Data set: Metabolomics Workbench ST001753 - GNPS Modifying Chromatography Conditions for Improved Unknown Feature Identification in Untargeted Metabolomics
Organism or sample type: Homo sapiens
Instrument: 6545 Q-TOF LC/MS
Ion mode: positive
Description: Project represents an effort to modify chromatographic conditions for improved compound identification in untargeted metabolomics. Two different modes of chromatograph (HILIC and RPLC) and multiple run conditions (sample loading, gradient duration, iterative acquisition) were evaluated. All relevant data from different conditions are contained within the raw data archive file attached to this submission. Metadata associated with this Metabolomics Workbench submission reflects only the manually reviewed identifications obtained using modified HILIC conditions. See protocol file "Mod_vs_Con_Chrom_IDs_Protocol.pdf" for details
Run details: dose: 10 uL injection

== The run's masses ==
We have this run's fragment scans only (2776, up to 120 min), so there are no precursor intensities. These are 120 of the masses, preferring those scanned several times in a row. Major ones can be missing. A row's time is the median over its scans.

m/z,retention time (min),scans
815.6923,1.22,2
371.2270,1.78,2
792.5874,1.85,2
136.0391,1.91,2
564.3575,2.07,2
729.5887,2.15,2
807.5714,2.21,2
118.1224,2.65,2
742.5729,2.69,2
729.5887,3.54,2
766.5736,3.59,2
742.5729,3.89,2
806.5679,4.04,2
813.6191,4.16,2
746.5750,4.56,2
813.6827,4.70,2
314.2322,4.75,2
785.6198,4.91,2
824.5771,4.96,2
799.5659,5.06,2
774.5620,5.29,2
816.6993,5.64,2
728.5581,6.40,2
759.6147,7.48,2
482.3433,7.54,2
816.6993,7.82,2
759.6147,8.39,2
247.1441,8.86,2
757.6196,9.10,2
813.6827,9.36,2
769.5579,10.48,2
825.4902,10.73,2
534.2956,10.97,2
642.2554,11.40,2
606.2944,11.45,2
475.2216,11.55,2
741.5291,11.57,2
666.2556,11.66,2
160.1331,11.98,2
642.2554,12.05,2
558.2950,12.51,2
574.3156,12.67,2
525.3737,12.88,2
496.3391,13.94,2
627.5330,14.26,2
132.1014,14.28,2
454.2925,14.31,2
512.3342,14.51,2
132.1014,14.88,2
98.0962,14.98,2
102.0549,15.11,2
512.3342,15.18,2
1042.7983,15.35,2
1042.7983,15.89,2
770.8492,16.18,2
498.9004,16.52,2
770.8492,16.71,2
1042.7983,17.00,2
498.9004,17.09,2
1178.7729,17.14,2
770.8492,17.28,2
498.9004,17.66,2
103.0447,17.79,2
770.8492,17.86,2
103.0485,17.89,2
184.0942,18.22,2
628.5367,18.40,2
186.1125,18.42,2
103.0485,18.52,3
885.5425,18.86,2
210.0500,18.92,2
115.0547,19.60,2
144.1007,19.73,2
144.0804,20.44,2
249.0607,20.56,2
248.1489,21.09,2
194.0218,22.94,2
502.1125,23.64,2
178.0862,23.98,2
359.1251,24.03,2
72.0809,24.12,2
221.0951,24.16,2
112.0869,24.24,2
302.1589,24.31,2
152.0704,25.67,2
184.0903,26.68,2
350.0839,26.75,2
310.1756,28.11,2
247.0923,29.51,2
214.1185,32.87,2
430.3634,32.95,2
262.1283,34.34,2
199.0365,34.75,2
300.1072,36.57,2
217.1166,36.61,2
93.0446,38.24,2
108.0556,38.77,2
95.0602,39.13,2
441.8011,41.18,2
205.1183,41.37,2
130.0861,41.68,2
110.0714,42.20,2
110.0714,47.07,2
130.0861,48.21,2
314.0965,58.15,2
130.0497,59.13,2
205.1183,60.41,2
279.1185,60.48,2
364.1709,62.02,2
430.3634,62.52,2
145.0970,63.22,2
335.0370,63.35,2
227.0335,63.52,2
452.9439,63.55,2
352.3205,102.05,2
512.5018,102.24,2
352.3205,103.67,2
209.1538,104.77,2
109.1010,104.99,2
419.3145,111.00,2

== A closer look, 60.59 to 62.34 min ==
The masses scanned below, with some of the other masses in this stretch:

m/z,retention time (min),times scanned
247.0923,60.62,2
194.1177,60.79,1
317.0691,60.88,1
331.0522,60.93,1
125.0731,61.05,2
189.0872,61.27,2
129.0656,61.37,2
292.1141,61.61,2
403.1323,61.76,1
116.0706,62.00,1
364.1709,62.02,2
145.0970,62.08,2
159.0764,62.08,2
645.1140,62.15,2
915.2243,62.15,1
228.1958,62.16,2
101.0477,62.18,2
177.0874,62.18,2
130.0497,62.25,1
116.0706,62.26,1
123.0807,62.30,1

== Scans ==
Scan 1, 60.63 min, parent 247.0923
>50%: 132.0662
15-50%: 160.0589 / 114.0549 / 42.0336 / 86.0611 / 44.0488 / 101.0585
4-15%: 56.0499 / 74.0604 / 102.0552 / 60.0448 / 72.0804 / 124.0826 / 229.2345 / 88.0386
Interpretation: Ion C9H15N2O6+, likely [M+H]+ of C9H14N2O6; structure open. (p = 0.70). Class: Carboxylic acids and derivatives. This scan alone may not settle the call.
Chance of each structure:
O=C(O)CN(CO)CCN(CC(=O)O)CC(=O)O as [M+H-H2O]+, p=15%
O=C(O)CN(CCN1COC(=O)C1)CC(=O)O as [M+H]+ (in silico), p=10%
C=[N+](CCN(CC(=O)O)CC(=O)O)CC(=O)O as [M]+, p=4%
none of these, p=71%
Annotated peaks:
42.0336 = C2H4N+
44.0488 = C2H6N+
56.0499 = C3H6N+
60.0448 = C2H6NO+
72.0804 = C4H10N+
74.0604 = C3H8NO+
88.0386 = C3H6NO2+
102.0552 = C4H8NO2+
114.0549 = C5H8NO2+
132.0662 = C5H10NO3+

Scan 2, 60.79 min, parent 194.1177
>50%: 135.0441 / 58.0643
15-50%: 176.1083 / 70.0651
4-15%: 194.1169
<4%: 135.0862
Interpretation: Ion C11H16NO2+, likely [M+H]+ of C11H15NO2; structure open. (p = 0.90).
Chance of each structure for C11H15NO2 [M+H]+:
1,3-Benzodioxolylbutanamine, CCC(N)Cc1ccc2c(c1)OCO2, p=12%
3-[[ethyl(methyl)amino]methyl]benzoic acid, CCN(C)Cc1cccc(C(=O)O)c1, p=3%
none of these, p=85%
Annotated peaks:
58.0643 = C3H8N+
70.0651 = C4H8N+
135.0441 = C8H7O2+
194.1169 = precursor

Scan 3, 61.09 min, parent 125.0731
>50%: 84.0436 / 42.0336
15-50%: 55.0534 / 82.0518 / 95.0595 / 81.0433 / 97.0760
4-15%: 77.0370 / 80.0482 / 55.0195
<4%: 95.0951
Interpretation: Unassigned.

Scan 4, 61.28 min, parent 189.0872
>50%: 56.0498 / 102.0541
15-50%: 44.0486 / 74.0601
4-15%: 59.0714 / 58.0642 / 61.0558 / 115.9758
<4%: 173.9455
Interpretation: Ion C7H13N2O4+, likely [M+H]+ of C7H12N2O4; structure open. (p = 0.80). Class: Carboxylic acids and derivatives.
Chance of each structure for C7H12N2O4 [M+H]+:
2-[3-(carboxymethyl)imidazolidin-1-yl]acetic acid, O=C(O)CN1CCN(CC(=O)O)C1, p=14%
none of these, p=86%
Annotated peaks:
44.0486 = C2H6N+
56.0498 = C3H6N+
58.0642 = C3H8N+
74.0601 = C3H8NO+
102.0541 = C4H8NO2+

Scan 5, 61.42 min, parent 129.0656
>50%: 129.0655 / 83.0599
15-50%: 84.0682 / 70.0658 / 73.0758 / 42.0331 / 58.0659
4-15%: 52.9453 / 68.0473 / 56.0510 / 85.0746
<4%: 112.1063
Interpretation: Ion C5H9N2O2+, likely [M+H]+ of C5H8N2O2; structure open. (p = 0.90). Class: Carboxylic acids and derivatives.
Annotated peaks:
42.0331 = C2H4N+
58.0659 = C3H8N+
70.0658 = C4H8N+
73.0758 = C3H9N2+
83.0599 = C4H7N2+
129.0655 = precursor

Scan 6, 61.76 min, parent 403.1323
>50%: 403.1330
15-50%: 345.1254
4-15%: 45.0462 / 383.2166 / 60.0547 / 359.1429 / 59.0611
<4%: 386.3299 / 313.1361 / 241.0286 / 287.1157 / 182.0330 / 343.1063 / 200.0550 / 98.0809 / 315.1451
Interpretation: [M+Na]+ of C14H24N2O10, probably EGTA, O=C(O)CN(CCOCCOCCN(CC(=O)O)CC(=O)O)CC(=O)O.

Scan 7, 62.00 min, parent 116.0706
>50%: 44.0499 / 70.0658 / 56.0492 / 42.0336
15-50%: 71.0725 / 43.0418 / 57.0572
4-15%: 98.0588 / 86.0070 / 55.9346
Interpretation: Composition C5H10NO2+; not identified further. (p = 1.00).
Annotated peaks:
42.0336 = C2H4N+
44.0499 = C2H6N+
56.0492 = C3H6N+
70.0658 = C4H8N+

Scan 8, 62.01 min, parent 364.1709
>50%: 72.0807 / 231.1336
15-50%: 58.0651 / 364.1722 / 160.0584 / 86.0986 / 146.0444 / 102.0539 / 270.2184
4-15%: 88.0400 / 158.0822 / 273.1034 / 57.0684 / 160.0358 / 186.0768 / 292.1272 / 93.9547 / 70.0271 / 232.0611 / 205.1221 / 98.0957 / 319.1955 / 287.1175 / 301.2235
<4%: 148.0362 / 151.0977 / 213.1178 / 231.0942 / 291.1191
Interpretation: Tentative composition C14H26N3O8+. (p = 0.67). Class: Carboxylic acids and derivatives.
Chance of each structure for C14H25N3O8 [M+H]+:
CN(C)CCN(CC(=O)O)CC(CC(=O)O)N(CC(=O)O)CC(=O)O, p=38%
CCN(CCN(CC(=O)O)CC(=O)O)CCN(CC(=O)O)CC(=O)O, p=18%
CCN(CCN(COC=O)COC=O)CCN(CC(=O)O)CC(=O)O, p=3%
none of these, p=41%
Annotated peaks:
58.0651 = C3H8N+
72.0807 = C4H10N+
88.0400 = C3H6NO2+
98.0957 = C6H12N+
102.0539 = C4H8NO2+
146.0444 = C5H8NO4+
160.0358 = C4H6N3O4+
186.0768 = C8H12NO4+
205.1221 = C13H17O2+
231.1336 = C10H19N2O4+
232.0611 = C12H10NO4+
364.1722 = precursor

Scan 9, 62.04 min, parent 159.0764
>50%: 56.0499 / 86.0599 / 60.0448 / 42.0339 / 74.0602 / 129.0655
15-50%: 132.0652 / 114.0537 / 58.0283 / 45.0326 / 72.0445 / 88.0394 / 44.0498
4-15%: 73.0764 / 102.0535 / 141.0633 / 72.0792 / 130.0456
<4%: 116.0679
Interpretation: Ion C6H11N2O3+, likely [M+H]+ of C6H10N2O3; structure open. (p = 0.85).
Annotated peaks:
42.0339 = C2H4N+
44.0498 = C2H6N+
45.0326 = C2H5O+
56.0499 = C3H6N+
58.0283 = C2H4NO+
60.0448 = C2H6NO+
72.0445 = C3H6NO+
73.0764 = C3H9N2+
74.0602 = C3H8NO+
86.0599 = C4H8NO+
88.0394 = C3H6NO2+
129.0655 = C5H9N2O2+
132.0652 = C5H10NO3+

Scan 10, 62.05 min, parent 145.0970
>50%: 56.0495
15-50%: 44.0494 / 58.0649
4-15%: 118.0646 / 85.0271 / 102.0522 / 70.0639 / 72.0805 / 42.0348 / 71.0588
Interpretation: Ion C6H13N2O2+, likely [M+H]+ of C6H12N2O2; structure open. (p = 0.94).
Annotated peaks:
44.0494 = C2H6N+
56.0495 = C3H6N+
58.0649 = C3H8N+
72.0805 = C4H10N+

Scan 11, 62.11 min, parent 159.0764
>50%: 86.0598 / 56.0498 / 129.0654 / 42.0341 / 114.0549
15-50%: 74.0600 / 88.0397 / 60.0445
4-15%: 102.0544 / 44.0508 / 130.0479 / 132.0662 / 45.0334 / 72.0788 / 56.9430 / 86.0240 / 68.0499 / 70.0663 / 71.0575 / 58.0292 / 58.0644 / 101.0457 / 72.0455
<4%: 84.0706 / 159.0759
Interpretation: Ion C6H11N2O3+, likely [M+H]+ of C6H10N2O3; structure open. (p = 0.85).
Annotated peaks:
42.0341 = C2H4N+
45.0334 = C2H5O+
56.0498 = C3H6N+
58.0292 = C2H4NO+
58.0644 = C3H8N+
60.0445 = C2H6NO+
68.0499 = C4H6N+
74.0600 = C3H8NO+
86.0240 = C3H4NO2+
86.0598 = C4H8NO+
88.0397 = C3H6NO2+
102.0544 = C4H8NO2+
114.0549 = C5H8NO2+
129.0654 = C5H9N2O2+
132.0662 = C5H10NO3+
159.0759 = precursor

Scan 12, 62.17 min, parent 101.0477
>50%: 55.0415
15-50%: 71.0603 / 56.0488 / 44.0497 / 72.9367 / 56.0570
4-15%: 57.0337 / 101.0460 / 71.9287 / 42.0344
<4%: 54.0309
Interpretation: Losses from the precursor: CH2O2 to 55.0415. Low-mass fragments fit 57.0337 C3H5O+, 56.0488 C3H6N+, 44.0497 C2H6N+, 42.0344 C2H4N+.

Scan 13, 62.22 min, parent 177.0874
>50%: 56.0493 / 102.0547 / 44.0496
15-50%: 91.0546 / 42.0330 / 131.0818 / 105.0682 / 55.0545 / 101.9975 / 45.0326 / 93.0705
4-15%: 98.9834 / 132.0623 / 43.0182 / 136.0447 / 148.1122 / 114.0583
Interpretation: Ion C6H13N2O4+, likely [M+H]+ of C6H12N2O4; structure open. (p = 0.83). Class: Carboxylic acids and derivatives.
Chance of each structure for C6H12N2O4 [M+H]+:
Ethylenediaminediacetic acid, O=C(O)CNCCNCC(=O)O, p=17%
none of these, p=83%
Annotated peaks:
42.0330 = C2H4N+
43.0182 = C2H3O+
44.0496 = C2H6N+
45.0326 = C2H5O+
55.0545 = C4H7+
56.0493 = C3H6N+
102.0547 = C4H8NO2+
131.0818 = C5H11N2O2+

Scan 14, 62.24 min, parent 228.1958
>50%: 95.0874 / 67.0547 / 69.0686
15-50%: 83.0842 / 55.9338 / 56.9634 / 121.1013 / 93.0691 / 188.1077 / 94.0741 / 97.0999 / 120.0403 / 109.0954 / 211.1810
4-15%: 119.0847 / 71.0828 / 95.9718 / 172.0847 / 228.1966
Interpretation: Tentative composition C13H26NO2+.

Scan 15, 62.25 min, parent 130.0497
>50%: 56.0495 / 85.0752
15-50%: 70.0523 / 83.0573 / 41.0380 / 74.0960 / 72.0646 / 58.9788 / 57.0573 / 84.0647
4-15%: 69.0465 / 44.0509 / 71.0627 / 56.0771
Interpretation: Composition C5H8NO3+; not identified further.

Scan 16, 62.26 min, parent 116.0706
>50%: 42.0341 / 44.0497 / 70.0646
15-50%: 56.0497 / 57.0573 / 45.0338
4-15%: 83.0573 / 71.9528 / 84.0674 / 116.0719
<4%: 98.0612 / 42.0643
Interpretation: Composition C5H10NO2+; not identified further. (p = 1.00).
Annotated peaks:
42.0341 = C2H4N+
44.0497 = C2H6N+
45.0338 = C2H5O+
56.0497 = C3H6N+
70.0646 = C4H8N+

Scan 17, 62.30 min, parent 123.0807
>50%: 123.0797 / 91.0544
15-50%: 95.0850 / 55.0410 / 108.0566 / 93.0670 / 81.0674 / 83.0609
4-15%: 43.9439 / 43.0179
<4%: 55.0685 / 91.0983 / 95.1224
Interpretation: Losses from the precursor: CO to 95.0850, CH4O to 91.0544. Low-mass fragments fit 95.0850 C7H11+, 91.0544 C7H7+, 83.0609 C4H7N2+, 43.0179 C2H3O+. Often a marker: 91.0544 (benzyl or tropylium); isomers are possible.

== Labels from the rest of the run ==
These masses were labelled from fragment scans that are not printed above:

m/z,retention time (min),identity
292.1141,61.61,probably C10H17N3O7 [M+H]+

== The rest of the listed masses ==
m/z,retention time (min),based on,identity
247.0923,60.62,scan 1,probably C9H14N2O6 [M+H]+
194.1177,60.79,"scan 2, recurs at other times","probably C11H15NO2 [M+H]+ (perhaps background, or a peak's tail)"
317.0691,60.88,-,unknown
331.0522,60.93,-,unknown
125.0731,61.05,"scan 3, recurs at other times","unknown (perhaps background, or a peak's tail)"
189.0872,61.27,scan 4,probably C7H12N2O4 [M+H]+
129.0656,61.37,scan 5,probably C5H8N2O2 [M+H]+
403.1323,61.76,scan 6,"likely EGTA, C14H24N2O10 [M+Na]+, usually a lab contaminant"
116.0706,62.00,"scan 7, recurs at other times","C5H10NO2+ (perhaps background, or a peak's tail)"
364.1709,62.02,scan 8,tentatively C14H26N3O8+
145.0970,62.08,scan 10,probably C6H12N2O2 [M+H]+
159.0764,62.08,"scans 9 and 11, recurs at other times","probably C6H10N2O3 [M+H]+ (perhaps background, or a peak's tail)"
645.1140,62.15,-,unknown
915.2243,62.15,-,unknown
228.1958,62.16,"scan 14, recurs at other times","tentatively C13H26NO2+ (perhaps background, or a peak's tail)"
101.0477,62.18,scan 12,unknown
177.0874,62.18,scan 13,probably C6H12N2O4 [M+H]+
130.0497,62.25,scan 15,probably C5H8NO3+
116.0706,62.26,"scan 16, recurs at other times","C5H10NO2+ (perhaps background, or a peak's tail)"
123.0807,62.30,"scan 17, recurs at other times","unknown (perhaps background, or a peak's tail)"